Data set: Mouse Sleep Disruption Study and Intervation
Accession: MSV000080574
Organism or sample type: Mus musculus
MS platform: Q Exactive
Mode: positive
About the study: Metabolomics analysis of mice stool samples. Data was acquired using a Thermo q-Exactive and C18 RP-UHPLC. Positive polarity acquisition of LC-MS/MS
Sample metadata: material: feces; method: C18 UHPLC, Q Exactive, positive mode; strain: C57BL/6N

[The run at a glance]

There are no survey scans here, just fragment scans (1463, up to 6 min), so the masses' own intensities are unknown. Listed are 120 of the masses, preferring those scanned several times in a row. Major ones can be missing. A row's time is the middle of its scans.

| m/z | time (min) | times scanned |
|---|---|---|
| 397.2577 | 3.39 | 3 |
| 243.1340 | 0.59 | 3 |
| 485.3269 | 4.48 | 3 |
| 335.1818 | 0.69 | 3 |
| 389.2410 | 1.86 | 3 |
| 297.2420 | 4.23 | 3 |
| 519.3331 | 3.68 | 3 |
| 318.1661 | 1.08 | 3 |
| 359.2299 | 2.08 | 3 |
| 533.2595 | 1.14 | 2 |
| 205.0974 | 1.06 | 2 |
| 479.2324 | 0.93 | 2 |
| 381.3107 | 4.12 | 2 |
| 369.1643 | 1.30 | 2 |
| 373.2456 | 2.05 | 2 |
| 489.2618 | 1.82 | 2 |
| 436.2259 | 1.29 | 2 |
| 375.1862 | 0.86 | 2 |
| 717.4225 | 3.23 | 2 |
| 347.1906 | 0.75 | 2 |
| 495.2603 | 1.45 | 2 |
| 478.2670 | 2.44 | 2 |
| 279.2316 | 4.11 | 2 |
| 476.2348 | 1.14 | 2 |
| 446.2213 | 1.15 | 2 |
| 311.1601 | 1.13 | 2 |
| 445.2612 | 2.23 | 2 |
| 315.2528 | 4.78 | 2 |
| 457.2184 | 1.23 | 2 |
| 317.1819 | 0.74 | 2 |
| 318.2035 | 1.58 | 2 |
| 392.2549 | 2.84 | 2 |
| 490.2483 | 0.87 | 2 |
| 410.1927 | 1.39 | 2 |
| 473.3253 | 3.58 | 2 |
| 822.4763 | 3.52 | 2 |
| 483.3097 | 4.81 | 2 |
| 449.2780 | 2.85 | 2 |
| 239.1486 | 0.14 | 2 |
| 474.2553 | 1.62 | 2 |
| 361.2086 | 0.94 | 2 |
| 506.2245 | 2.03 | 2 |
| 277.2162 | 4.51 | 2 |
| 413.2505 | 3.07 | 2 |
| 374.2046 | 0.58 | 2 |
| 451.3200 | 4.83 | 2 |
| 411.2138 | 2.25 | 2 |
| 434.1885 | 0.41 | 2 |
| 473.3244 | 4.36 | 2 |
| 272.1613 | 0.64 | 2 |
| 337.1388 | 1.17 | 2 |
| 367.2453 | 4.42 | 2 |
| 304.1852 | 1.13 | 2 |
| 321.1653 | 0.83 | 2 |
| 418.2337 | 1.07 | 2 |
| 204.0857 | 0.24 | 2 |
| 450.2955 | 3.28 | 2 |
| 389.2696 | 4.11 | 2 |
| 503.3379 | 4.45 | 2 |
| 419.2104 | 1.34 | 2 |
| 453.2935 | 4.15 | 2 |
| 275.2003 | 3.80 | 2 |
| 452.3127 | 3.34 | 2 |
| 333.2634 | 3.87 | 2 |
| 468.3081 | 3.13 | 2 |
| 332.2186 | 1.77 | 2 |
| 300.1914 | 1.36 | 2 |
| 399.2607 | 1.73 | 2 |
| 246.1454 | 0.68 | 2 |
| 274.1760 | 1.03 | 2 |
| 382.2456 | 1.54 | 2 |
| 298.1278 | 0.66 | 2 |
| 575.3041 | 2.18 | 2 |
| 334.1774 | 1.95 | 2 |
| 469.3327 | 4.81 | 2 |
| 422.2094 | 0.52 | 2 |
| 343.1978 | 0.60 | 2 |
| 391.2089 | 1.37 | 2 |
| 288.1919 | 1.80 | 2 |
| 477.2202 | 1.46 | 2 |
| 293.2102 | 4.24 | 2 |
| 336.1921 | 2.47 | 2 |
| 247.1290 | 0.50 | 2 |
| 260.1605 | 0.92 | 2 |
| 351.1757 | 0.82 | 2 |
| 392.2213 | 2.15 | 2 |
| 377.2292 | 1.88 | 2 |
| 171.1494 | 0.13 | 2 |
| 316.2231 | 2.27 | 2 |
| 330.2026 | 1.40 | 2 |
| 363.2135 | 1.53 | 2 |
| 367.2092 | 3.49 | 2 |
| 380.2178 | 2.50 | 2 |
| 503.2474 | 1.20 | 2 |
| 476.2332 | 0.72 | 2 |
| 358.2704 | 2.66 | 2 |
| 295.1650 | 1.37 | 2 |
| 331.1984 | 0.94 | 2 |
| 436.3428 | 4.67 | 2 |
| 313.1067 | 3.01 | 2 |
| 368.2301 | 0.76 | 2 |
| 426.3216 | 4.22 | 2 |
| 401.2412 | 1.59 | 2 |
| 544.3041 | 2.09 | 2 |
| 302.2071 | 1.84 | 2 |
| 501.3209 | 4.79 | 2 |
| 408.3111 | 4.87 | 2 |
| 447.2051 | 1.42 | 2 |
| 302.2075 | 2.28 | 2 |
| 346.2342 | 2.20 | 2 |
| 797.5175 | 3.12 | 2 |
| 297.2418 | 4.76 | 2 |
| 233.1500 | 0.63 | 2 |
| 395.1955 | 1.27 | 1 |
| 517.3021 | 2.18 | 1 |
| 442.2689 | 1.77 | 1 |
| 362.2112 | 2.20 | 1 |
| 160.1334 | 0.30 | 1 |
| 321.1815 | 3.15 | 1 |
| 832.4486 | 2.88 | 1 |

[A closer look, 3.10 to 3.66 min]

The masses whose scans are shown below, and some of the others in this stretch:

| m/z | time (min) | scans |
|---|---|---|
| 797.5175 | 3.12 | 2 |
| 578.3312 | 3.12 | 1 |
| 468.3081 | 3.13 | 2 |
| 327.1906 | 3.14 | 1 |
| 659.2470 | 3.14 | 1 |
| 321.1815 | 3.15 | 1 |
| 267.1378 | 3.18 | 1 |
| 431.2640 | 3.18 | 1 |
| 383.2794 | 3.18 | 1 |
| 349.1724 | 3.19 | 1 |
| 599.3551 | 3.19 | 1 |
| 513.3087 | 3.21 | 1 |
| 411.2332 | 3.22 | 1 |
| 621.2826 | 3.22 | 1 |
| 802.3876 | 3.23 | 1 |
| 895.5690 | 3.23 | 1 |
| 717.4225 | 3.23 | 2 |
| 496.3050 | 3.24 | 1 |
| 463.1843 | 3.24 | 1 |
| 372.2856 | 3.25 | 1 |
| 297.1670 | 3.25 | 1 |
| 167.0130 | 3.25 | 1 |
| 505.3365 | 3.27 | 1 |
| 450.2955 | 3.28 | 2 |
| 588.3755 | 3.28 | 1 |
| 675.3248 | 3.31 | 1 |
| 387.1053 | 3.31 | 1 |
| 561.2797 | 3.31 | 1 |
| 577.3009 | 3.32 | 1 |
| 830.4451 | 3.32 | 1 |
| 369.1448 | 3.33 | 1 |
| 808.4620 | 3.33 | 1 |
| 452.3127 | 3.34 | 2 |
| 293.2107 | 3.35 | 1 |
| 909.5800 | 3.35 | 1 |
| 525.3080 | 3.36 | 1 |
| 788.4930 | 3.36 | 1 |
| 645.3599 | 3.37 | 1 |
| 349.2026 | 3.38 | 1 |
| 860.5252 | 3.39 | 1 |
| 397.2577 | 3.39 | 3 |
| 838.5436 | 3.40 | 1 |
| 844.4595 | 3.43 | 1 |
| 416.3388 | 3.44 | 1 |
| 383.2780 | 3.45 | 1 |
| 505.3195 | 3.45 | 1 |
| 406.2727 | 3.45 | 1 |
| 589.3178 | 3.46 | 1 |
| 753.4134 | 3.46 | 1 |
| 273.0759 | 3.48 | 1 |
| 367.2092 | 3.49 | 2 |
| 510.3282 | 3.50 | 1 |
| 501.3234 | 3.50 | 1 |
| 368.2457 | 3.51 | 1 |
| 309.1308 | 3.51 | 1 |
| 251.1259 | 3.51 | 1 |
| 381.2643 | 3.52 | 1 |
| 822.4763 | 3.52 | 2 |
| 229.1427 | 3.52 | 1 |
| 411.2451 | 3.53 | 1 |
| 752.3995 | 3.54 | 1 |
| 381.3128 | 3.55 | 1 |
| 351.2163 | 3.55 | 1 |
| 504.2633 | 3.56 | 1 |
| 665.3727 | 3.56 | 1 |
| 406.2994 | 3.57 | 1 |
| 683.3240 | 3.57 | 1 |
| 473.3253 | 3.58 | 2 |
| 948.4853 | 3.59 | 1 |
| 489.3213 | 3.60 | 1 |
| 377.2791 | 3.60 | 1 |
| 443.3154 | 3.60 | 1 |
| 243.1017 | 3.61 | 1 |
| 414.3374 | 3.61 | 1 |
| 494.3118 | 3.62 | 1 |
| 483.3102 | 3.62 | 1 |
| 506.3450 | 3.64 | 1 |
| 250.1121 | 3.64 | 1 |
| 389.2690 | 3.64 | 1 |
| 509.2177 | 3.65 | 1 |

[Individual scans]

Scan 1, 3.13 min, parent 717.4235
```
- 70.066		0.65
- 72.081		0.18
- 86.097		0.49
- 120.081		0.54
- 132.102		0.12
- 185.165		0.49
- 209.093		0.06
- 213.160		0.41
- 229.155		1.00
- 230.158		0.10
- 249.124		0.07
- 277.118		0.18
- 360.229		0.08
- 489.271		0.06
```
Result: Low-mass fragments fit 86.097 C5H12N+, 72.081 C4H10N+, 70.066 C4H8N+. No confident formula. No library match.

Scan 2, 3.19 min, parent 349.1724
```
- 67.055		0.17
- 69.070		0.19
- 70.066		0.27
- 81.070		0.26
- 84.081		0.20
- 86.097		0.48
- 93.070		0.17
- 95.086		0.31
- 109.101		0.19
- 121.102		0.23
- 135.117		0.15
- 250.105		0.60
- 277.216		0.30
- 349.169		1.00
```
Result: Low-mass fragments fit 135.117 C10H15+, 121.102 C9H13+, 109.101 C8H13+, 95.086 C7H11+, 93.070 C7H9+, 86.097 C5H12N+, 84.081 C5H10N+, 81.070 C6H9+, 70.066 C4H8N+, 69.070 C5H9+, 67.055 C5H7+. No confident formula. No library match.

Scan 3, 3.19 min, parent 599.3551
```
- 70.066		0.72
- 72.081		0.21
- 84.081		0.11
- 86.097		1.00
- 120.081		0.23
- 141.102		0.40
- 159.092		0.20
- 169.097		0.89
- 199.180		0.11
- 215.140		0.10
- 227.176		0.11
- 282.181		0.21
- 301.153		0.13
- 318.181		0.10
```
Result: Tentatively CCC(C)C(NC(=O)C(C)NC(=O)C1CCCN1C(=O)C(N)Cc1c[nH]c2ccccc12)C(=O)NC(CC(C)C)C(=O)O or a related isomer (C31H46N6O6, [M+H]+). Confidence 0.51. Class: Polypeptides.
Peaks:
- 318.181 = C17H24N3O3+
- 282.181 = C14H24N3O3+
- 227.176 = C12H23N2O2+
- 215.140 = C10H19N2O3+
- 199.180 = C11H23N2O+
- 169.097 = C8H13N2O2+
- 159.092 = C10H11N2+
- 141.102 = C7H13N2O+
- 86.097 = C5H12N+
- 84.081 = C5H10N+
- 72.081 = C4H10N+
- 70.066 = C4H8N+

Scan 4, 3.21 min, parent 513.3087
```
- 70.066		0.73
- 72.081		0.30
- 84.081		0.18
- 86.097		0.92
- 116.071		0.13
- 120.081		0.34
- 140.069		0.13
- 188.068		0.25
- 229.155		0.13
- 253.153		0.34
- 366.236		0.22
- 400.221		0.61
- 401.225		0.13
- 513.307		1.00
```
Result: Low-mass fragments fit 116.071 C5H10NO2+, 86.097 C5H12N+, 84.081 C5H10N+, 72.081 C4H10N+, 70.066 C4H8N+. No confident formula. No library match.

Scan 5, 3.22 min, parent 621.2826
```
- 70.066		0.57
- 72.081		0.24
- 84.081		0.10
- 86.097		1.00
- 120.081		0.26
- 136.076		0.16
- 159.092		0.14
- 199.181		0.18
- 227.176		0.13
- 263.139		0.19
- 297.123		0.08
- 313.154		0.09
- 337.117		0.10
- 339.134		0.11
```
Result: Low-mass fragments fit 159.092 C10H11N2+, 86.097 C5H12N+, 84.081 C5H10N+, 72.081 C4H10N+, 70.066 C4H8N+. No confident formula. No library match.

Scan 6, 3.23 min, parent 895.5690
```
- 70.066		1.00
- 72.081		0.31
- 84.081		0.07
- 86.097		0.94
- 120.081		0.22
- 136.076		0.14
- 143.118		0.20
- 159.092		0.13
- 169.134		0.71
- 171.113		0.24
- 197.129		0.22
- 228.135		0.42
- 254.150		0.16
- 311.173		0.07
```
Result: Low-mass fragments fit 159.092 C10H11N2+, 86.097 C5H12N+, 84.081 C5H10N+, 72.081 C4H10N+, 70.066 C4H8N+. No confident formula. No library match.

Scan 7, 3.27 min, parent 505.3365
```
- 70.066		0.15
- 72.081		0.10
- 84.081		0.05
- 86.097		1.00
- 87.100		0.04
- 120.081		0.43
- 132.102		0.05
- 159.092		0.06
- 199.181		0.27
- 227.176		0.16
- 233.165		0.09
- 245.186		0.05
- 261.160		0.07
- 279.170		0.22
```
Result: Ion C27H45N4O5+, likely [M+H]+ of C27H44N4O5; structure open. Confidence 0.85. Class: Polypeptides.
Possible structures for C27H44N4O5 [M+H]+ (probability):
- CC(C)CC(N)C(=O)NC(CC(C)C)C(=O)NC(Cc1ccccc1)C(=O)NC(CC(C)C)C(=O)O (0.14)
- something else (0.86)
Peaks:
- 279.170 = C15H23N2O3+
- 261.160 = C15H21N2O2+
- 245.186 = C12H25N2O3+
- 233.165 = C14H21N2O+
- 227.176 = C12H23N2O2+
- 199.181 = C11H23N2O+
- 159.092 = C10H11N2+
- 132.102 = C6H14NO2+
- 86.097 = C5H12N+
- 84.081 = C5H10N+
- 72.081 = C4H10N+
- 70.066 = C4H8N+

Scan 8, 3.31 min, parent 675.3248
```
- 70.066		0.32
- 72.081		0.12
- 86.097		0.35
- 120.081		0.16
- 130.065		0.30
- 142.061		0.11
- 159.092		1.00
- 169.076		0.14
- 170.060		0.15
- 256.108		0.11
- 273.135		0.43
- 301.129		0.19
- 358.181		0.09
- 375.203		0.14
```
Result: Best ion formula, uncertain: C39H43N6O5+. A better scan would help confirm this. Confidence 0.68.
Peaks:
- 375.203 = C19H27N4O4+
- 358.181 = C24H24NO2+
- 301.129 = C15H17N4O3+
- 273.135 = C14H17N4O2+
- 256.108 = C14H14N3O2+
- 170.060 = C11H8NO+
- 169.076 = C11H9N2+
- 159.092 = C10H11N2+
- 142.061 = C5H8N3O2+
- 130.065 = C9H8N+
- 86.097 = C5H12N+
- 72.081 = C4H10N+
- 70.066 = C4H8N+

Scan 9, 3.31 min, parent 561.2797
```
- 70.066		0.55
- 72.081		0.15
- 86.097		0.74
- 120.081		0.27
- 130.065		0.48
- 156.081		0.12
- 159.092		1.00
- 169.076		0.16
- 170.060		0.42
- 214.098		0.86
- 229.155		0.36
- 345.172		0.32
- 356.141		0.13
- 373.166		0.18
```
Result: Low-mass fragments fit 159.092 C10H11N2+, 156.081 C11H10N+, 130.065 C9H8N+, 86.097 C5H12N+, 72.081 C4H10N+, 70.066 C4H8N+. No confident formula. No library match.

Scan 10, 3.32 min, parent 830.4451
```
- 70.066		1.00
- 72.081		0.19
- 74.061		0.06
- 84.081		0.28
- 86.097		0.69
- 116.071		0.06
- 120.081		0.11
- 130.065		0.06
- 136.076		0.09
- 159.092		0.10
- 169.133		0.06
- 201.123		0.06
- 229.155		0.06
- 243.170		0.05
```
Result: Best ion formula, uncertain: C44H60N7O9+. Confidence 0.76.
Peaks:
- 243.170 = C12H23N2O3+
- 229.155 = C11H21N2O3+
- 201.123 = C9H17N2O3+
- 169.133 = C9H17N2O+
- 159.092 = C10H11N2+
- 136.076 = C8H10NO+
- 130.065 = C9H8N+
- 116.071 = C5H10NO2+
- 86.097 = C5H12N+
- 84.081 = C5H10N+
- 74.061 = C3H8NO+
- 72.081 = C4H10N+
- 70.066 = C4H8N+

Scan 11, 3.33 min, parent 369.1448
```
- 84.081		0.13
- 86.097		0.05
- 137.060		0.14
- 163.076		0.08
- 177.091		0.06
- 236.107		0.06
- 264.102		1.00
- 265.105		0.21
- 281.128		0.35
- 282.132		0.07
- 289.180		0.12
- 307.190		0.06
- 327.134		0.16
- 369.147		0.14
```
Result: Ion C20H21N2O5+, likely [M+H]+ of C20H20N2O5; structure open. Confidence 0.74.
Possible structures for C20H20N2O5 [M+H]+ (probability):
- CC(=O)NC(CCCCN1C(=O)c2cccc3cccc(c23)C1=O)C(=O)O (in silico) (0.15)
- something else (0.85)
Peaks:
- 369.147 = precursor
- 327.134 = C18H19N2O4+ (C2H2O lost)
- 281.128 = C17H17N2O2+ (C3H4O3 lost)
- 264.102 = C17H14NO2+ (C3H7NO3 lost)
- 236.107 = C16H14NO+ (C4H7NO4 lost)
- 177.091 = C11H13O2+ (C9H8N2O3 lost)
- 163.076 = C10H11O2+
- 137.060 = C8H9O2+
- 86.097 = C5H12N+
- 84.081 = C5H10N+

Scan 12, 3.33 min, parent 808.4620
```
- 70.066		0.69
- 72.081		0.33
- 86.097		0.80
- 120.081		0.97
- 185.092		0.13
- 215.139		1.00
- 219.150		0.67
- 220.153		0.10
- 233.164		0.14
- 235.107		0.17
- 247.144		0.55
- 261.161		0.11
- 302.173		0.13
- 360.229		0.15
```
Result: Best ion formula, uncertain: C42H62N7O9+. Confidence 0.59.
Peaks:
- 360.229 = C20H30N3O3+
- 261.161 = C15H21N2O2+
- 247.144 = C14H19N2O2+
- 235.107 = C12H15N2O3+
- 233.164 = C14H21N2O+
- 219.150 = C13H19N2O+
- 215.139 = C10H19N2O3+
- 185.092 = C8H13N2O3+
- 86.097 = C5H12N+
- 72.081 = C4H10N+
- 70.066 = C4H8N+

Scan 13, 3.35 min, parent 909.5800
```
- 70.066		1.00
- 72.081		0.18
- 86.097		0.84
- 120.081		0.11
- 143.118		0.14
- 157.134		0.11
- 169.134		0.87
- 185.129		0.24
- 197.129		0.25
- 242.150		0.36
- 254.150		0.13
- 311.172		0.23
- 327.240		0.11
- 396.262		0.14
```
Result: Low-mass fragments fit 157.134 C8H17N2O+, 143.118 C7H15N2O+, 86.097 C5H12N+, 72.081 C4H10N+, 70.066 C4H8N+. No confident formula. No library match.

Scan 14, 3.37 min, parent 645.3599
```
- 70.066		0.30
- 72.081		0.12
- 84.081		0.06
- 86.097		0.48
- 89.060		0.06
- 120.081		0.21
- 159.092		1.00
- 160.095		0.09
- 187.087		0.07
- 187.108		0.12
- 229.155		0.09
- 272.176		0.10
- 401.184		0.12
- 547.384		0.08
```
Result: Low-mass fragments fit 159.092 C10H11N2+, 89.060 C4H9O2+, 86.097 C5H12N+, 84.081 C5H10N+, 72.081 C4H10N+, 70.066 C4H8N+. No confident formula. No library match.

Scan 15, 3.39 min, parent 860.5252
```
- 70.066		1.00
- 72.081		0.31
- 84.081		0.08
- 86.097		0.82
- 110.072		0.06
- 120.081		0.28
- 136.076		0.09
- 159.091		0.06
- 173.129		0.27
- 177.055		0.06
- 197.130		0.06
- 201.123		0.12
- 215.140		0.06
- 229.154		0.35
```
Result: Low-mass fragments fit 159.091 C10H11N2+, 136.076 C8H10NO+, 86.097 C5H12N+, 84.081 C5H10N+, 72.081 C4H10N+, 70.066 C4H8N+. No confident formula. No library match.

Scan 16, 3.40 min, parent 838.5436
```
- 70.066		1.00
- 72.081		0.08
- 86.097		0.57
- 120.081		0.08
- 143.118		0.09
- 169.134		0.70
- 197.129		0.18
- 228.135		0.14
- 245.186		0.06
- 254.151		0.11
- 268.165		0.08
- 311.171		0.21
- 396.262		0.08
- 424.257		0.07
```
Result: Low-mass fragments fit 169.134 C9H17N2O+, 86.097 C5H12N+, 72.081 C4H10N+, 70.066 C4H8N+. No confident formula. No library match.

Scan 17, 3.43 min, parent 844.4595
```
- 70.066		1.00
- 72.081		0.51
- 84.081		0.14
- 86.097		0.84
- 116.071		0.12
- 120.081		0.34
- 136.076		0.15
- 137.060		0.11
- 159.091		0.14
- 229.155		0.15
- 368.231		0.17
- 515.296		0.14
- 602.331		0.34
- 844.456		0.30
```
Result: Ion C43H63N7NaO9+, likely [M+Na]+ of C43H63N7O9; structure open. This ion alone may not settle the call. Confidence 0.86.
Peaks:
- 844.456 = precursor
- 229.155 = C11H21N2O3+
- 159.091 = C10H11N2+
- 137.060 = C8H9O2+
- 136.076 = C8H10NO+
- 116.071 = C5H10NO2+
- 86.097 = C5H12N+
- 84.081 = C5H10N+
- 72.081 = C4H10N+
- 70.066 = C4H8N+

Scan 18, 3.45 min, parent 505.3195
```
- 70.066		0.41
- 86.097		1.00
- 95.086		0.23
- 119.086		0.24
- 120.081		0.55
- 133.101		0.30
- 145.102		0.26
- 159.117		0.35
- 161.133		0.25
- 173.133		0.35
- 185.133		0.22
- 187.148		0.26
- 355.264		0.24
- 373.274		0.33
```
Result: Low-mass fragments fit 173.133 C13H17+, 161.133 C12H17+, 159.117 C12H15+, 145.102 C11H13+, 133.101 C10H13+, 119.086 C9H11+, 95.086 C7H11+, 86.097 C5H12N+, 70.066 C4H8N+. Ranked ion formulas (unconfirmed): C28H46N2O4P+ 0.10. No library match.

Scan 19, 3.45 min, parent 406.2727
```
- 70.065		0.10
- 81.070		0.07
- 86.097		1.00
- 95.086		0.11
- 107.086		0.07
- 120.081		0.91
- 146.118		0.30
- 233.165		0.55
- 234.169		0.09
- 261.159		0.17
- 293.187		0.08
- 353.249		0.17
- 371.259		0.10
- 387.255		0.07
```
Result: Ion C22H36N3O4+, likely [M+H]+ of C22H35N3O4; structure open. Confidence 0.80.
Peaks:
- 293.187 = C16H25N2O3+ (C6H11NO lost)
- 261.159 = C15H21N2O2+ (C7H15NO2 lost)
- 233.165 = C14H21N2O+ (C8H15NO3 lost)
- 146.118 = C7H16NO2+
- 107.086 = C8H11+
- 95.086 = C7H11+
- 86.097 = C5H12N+
- 81.070 = C6H9+
- 70.065 = C4H8N+

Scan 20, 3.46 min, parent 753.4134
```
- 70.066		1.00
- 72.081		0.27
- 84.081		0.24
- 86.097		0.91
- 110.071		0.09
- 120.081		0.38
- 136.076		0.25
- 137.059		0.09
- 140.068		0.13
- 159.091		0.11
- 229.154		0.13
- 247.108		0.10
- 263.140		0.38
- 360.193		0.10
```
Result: Best ion formula, uncertain: C37H58N6NaO9+. This ion alone may not settle the call. Confidence 0.69.
Peaks:
- 247.108 = C13H15N2O3+
- 229.154 = C11H21N2O3+
- 159.091 = C10H11N2+
- 140.068 = C5H11NNaO2+
- 137.059 = C8H9O2+
- 136.076 = C8H10NO+
- 110.071 = C5H8N3+
- 86.097 = C5H12N+
- 84.081 = C5H10N+
- 72.081 = C4H10N+
- 70.066 = C4H8N+

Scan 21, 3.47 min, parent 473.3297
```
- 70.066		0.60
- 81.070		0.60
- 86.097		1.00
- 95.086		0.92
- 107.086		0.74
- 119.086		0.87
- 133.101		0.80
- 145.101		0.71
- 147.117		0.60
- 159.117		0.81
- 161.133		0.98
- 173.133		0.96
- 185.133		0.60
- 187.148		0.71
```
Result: Low-mass fragments fit 173.133 C13H17+, 161.133 C12H17+, 159.117 C12H15+, 147.117 C11H15+, 145.101 C11H13+, 133.101 C10H13+, 119.086 C9H11+, 107.086 C8H11+, 95.086 C7H11+, 86.097 C5H12N+, 81.070 C6H9+, 70.066 C4H8N+. Ranked ion formulas (unconfirmed): C29H46ClN2O+ 0.13. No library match.

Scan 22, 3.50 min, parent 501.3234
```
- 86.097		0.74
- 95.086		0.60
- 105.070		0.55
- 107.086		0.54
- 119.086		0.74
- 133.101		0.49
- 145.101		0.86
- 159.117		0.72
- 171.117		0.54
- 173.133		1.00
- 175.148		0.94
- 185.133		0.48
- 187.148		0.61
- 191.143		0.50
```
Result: Low-mass fragments fit 173.133 C13H17+, 171.117 C13H15+, 159.117 C12H15+, 145.101 C11H13+, 133.101 C10H13+, 119.086 C9H11+, 107.086 C8H11+, 105.070 C8H9+, 95.086 C7H11+, 86.097 C5H12N+. No confident formula. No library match.

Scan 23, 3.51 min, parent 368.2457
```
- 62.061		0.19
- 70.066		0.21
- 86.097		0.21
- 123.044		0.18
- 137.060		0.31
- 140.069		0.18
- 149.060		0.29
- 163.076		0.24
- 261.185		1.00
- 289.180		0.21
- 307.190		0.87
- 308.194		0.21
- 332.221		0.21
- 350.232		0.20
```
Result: Low-mass fragments fit 86.097 C5H12N+, 70.066 C4H8N+, 62.061 C2H8NO+. No confident formula. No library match.

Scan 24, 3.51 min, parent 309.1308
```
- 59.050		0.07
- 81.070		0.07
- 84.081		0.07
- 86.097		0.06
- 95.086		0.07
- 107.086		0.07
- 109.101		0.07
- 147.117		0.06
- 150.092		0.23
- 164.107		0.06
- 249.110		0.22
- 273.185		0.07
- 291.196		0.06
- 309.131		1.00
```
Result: Neutral losses: C2H4O2 to 249.110. Low-mass fragments fit 164.107 C10H14NO+, 150.092 C9H12NO+, 147.117 C11H15+, 109.101 C8H13+, 107.086 C8H11+, 95.086 C7H11+, 86.097 C5H12N+, 84.081 C5H10N+, 81.070 C6H9+, 59.050 C3H7O+. No confident formula. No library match.

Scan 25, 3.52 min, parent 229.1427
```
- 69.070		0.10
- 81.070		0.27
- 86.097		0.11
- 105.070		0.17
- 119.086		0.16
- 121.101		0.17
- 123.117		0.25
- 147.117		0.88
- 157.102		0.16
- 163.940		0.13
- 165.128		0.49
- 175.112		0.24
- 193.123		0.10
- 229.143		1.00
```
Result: Neutral losses: 3 H2O to 175.112, CH2O2 + H2O to 165.128. Low-mass fragments fit 165.128 C11H17O+, 123.117 C9H15+, 121.101 C9H13+, 86.097 C5H12N+, 81.070 C6H9+, 69.070 C5H9+. No confident formula. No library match.

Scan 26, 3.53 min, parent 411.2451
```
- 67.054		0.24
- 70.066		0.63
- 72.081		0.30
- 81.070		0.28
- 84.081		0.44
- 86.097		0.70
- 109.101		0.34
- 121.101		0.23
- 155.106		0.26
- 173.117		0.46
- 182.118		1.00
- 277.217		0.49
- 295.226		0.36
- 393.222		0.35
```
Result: Low-mass fragments fit 121.101 C9H13+, 109.101 C8H13+, 86.097 C5H12N+, 84.081 C5H10N+, 81.070 C6H9+, 72.081 C4H10N+, 70.066 C4H8N+, 67.054 C5H7+. No confident formula. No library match.

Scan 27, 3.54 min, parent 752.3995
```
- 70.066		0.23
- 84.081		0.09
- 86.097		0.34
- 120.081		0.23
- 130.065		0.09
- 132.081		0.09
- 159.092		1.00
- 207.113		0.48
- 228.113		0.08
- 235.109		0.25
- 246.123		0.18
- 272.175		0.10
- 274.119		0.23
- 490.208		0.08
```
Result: Low-mass fragments fit 159.092 C10H11N2+, 132.081 C9H10N+, 130.065 C9H8N+, 86.097 C5H12N+, 84.081 C5H10N+, 70.066 C4H8N+. No confident formula. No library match.

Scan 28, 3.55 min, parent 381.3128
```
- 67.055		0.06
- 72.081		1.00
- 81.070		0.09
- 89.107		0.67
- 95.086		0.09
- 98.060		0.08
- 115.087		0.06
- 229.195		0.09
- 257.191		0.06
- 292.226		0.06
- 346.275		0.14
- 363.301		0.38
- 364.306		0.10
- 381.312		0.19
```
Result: Ion C22H41N2O3+, likely [M+H]+ of C22H40N2O3; structure open. Confidence 0.82.
Possible structures for C22H40N2O3 [M+H]+ (probability):
- CCCCCC(O)C=CC1CCC(=O)C1CCCCC(=O)NCCCCN (in silico) (0.11)
- something else (0.89)
Peaks:
- 381.312 = precursor
- 363.301 = C22H39N2O2+ (H2O lost)
- 346.275 = C22H36NO2+ (H2O + NH3 lost)
- 292.226 = C18H30NO2+ (C4H11NO lost)
- 115.087 = C5H11N2O+
- 98.060 = C5H8NO+
- 95.086 = C7H11+
- 89.107 = C4H13N2+
- 81.070 = C6H9+
- 72.081 = C4H10N+
- 67.055 = C5H7+

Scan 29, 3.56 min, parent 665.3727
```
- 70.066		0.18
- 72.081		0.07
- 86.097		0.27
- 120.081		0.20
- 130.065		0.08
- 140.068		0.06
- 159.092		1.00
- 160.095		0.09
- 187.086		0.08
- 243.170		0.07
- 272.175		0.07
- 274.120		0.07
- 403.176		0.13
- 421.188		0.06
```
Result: Low-mass fragments fit 159.092 C10H11N2+, 130.065 C9H8N+, 86.097 C5H12N+, 72.081 C4H10N+, 70.066 C4H8N+. No confident formula. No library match.

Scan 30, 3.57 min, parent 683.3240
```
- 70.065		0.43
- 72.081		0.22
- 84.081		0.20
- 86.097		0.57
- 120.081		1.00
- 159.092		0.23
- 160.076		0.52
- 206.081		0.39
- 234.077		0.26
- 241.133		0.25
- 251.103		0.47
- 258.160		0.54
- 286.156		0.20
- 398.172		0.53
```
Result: Best ion formula, uncertain: C34H47N6O7S+. Confidence 0.51.
Peaks:
- 258.160 = C15H20N3O+
- 251.103 = C12H15N2O4+
- 206.081 = C11H12NO3+
- 160.076 = C10H10NO+
- 159.092 = C10H11N2+
- 86.097 = C5H12N+
- 84.081 = C5H10N+
- 72.081 = C4H10N+
- 70.065 = C4H8N+

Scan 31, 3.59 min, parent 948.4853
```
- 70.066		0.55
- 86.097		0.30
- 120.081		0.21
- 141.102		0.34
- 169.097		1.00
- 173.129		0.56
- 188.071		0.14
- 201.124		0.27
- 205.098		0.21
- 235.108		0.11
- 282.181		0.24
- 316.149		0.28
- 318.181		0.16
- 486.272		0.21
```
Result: Best ion formula, uncertain: C47H66N9O12+. Confidence 0.87.
Peaks:
- 318.181 = C17H24N3O3+
- 282.181 = C14H24N3O3+
- 235.108 = C12H15N2O3+
- 205.098 = C11H13N2O2+
- 201.124 = C9H17N2O3+
- 188.071 = C11H10NO2+
- 173.129 = C8H17N2O2+
- 169.097 = C8H13N2O2+
- 141.102 = C7H13N2O+
- 86.097 = C5H12N+
- 70.066 = C4H8N+

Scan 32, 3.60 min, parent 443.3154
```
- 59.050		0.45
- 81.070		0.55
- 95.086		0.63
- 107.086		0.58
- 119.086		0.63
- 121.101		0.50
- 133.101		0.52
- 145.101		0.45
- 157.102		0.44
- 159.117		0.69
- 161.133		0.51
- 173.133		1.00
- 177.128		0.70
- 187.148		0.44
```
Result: Low-mass fragments fit 173.133 C13H17+, 161.133 C12H17+, 159.117 C12H15+, 157.102 C12H13+, 145.101 C11H13+, 133.101 C10H13+, 121.101 C9H13+, 119.086 C9H11+, 107.086 C8H11+, 95.086 C7H11+, 81.070 C6H9+, 59.050 C3H7O+. No confident formula. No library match.

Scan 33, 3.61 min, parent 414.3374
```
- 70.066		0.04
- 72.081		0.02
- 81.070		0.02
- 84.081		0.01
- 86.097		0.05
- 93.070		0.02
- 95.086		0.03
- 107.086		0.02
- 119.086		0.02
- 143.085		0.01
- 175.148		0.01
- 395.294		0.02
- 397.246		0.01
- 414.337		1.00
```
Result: Best ion formula, uncertain: C27H44NO2+. Confidence 0.89.
Possible structures for C27H43NO2 [M+H]+ (probability):
- Solasodine, CC1CCC2(NC1)OC1CC3C4CC=C5CC(O)CCC5(C)C4CCC3(C)C1C2C (0.11)
- Petiline, CC1CCC(C(C)C2CCC3C4CC(=O)C5CC(O)CCC5(C)C4CCC23C)=NC1 (0.09)
- CC1=C(CCC(C)CN)OC2CC3C4CC=C5CC(O)CCC5(C)C4CCC3(C)C12 (0.06)
- something else (0.74)
Peaks:
- 414.337 = precursor
- 175.148 = C13H19+
- 143.085 = C11H11+
- 119.086 = C9H11+
- 107.086 = C8H11+
- 95.086 = C7H11+
- 93.070 = C7H9+
- 86.097 = C5H12N+
- 84.081 = C5H10N+
- 81.070 = C6H9+
- 72.081 = C4H10N+
- 70.066 = C4H8N+

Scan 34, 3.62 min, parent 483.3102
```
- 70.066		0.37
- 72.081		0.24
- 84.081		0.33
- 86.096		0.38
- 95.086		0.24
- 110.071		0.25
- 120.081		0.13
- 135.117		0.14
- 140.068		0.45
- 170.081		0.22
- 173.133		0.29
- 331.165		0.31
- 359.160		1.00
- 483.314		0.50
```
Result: Low-mass fragments fit 173.133 C13H17+, 135.117 C10H15+, 110.071 C5H8N3+, 95.086 C7H11+, 86.096 C5H12N+, 84.081 C5H10N+, 72.081 C4H10N+, 70.066 C4H8N+. No confident formula. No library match.

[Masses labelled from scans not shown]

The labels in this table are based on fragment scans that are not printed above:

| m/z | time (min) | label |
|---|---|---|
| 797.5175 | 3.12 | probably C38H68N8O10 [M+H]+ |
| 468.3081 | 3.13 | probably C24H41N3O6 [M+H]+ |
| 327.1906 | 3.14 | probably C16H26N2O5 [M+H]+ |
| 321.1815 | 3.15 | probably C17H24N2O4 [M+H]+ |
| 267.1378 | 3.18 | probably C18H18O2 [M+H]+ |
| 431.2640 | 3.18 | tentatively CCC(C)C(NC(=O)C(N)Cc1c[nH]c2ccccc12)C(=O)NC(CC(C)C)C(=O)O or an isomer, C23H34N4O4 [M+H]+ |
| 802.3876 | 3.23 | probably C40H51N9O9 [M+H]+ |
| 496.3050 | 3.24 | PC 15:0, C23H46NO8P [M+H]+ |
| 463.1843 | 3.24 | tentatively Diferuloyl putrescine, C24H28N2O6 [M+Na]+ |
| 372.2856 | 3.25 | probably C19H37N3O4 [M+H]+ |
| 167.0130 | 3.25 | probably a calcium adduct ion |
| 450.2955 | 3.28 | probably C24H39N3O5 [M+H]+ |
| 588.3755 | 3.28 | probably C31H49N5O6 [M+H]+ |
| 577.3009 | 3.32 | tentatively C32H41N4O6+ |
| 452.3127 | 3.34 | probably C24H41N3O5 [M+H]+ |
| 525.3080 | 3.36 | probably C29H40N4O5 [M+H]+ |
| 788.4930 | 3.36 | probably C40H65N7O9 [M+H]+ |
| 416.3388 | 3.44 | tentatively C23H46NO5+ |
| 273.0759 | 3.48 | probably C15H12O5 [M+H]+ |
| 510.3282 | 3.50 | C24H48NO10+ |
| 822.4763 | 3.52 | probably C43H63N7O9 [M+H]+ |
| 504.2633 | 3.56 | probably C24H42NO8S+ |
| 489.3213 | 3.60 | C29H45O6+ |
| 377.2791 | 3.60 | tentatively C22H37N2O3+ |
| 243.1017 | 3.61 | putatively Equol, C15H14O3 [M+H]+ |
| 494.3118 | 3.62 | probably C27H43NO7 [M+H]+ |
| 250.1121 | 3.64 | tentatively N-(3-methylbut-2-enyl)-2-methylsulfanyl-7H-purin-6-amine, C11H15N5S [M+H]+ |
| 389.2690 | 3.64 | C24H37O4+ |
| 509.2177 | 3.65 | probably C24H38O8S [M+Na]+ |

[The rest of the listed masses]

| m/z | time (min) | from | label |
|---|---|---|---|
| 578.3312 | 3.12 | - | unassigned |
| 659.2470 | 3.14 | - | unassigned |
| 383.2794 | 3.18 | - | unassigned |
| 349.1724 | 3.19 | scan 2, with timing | probably [M+Na]+ of the molecule that gives 327.1906 (C16H26N2O5) |
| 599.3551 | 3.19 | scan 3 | tentatively CCC(C)C(NC(=O)C(C)NC(=O)C1CCCN1C(=O)C(N)Cc1c[nH]c2ccccc12)C(=O)NC(CC(C)C)C(=O)O or an isomer, C31H46N6O6 [M+H]+ |
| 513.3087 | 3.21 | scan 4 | unassigned |
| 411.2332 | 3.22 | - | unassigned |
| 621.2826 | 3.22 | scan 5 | unassigned |
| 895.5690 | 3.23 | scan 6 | unassigned |
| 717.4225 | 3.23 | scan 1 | unassigned |
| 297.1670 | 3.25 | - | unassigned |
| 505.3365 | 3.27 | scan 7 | probably C27H44N4O5 [M+H]+ |
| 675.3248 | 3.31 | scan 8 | tentatively C39H43N6O5+ |
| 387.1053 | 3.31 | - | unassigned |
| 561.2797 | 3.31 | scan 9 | unassigned |
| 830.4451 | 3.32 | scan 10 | tentatively C44H60N7O9+ |
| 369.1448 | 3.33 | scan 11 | probably C20H20N2O5 [M+H]+ |
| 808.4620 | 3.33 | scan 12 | tentatively C42H62N7O9+ |
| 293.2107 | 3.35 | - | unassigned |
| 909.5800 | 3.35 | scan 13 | unassigned |
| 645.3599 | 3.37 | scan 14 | unassigned |
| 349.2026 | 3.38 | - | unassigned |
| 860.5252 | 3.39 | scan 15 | unassigned |
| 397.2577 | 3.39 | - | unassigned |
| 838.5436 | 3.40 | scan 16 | unassigned |
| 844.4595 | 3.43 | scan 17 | probably C43H63N7O9 [M+Na]+ |
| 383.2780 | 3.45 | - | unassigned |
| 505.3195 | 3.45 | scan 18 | unassigned |
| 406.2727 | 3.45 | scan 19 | probably C22H35N3O4 [M+H]+ |
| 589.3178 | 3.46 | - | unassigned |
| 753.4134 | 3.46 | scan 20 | tentatively C37H58N6NaO9+ |
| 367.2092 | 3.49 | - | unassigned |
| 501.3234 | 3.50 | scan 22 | unassigned |
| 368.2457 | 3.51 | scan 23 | unassigned |
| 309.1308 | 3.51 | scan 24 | unassigned |
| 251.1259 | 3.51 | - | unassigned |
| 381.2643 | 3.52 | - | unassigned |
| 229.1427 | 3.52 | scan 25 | unassigned |
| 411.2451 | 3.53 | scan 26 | unassigned |
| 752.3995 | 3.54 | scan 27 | unassigned |
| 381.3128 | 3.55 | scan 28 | probably C22H40N2O3 [M+H]+ |
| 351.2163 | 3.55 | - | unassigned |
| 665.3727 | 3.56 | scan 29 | unassigned |
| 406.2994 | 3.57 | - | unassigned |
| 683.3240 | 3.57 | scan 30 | tentatively C34H47N6O7S+ |
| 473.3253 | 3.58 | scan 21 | unassigned |
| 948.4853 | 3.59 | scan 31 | tentatively C47H66N9O12+ |
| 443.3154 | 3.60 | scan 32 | unassigned |
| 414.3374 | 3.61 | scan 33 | tentatively C27H44NO2+ |
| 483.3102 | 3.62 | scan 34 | unassigned |
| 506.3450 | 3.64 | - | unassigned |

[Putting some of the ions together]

- At 3.14 min, 2 masses probably come from one molecule, C16H26N2O5: 327.1906 [M+H]+ and 349.1724 [M+Na]+.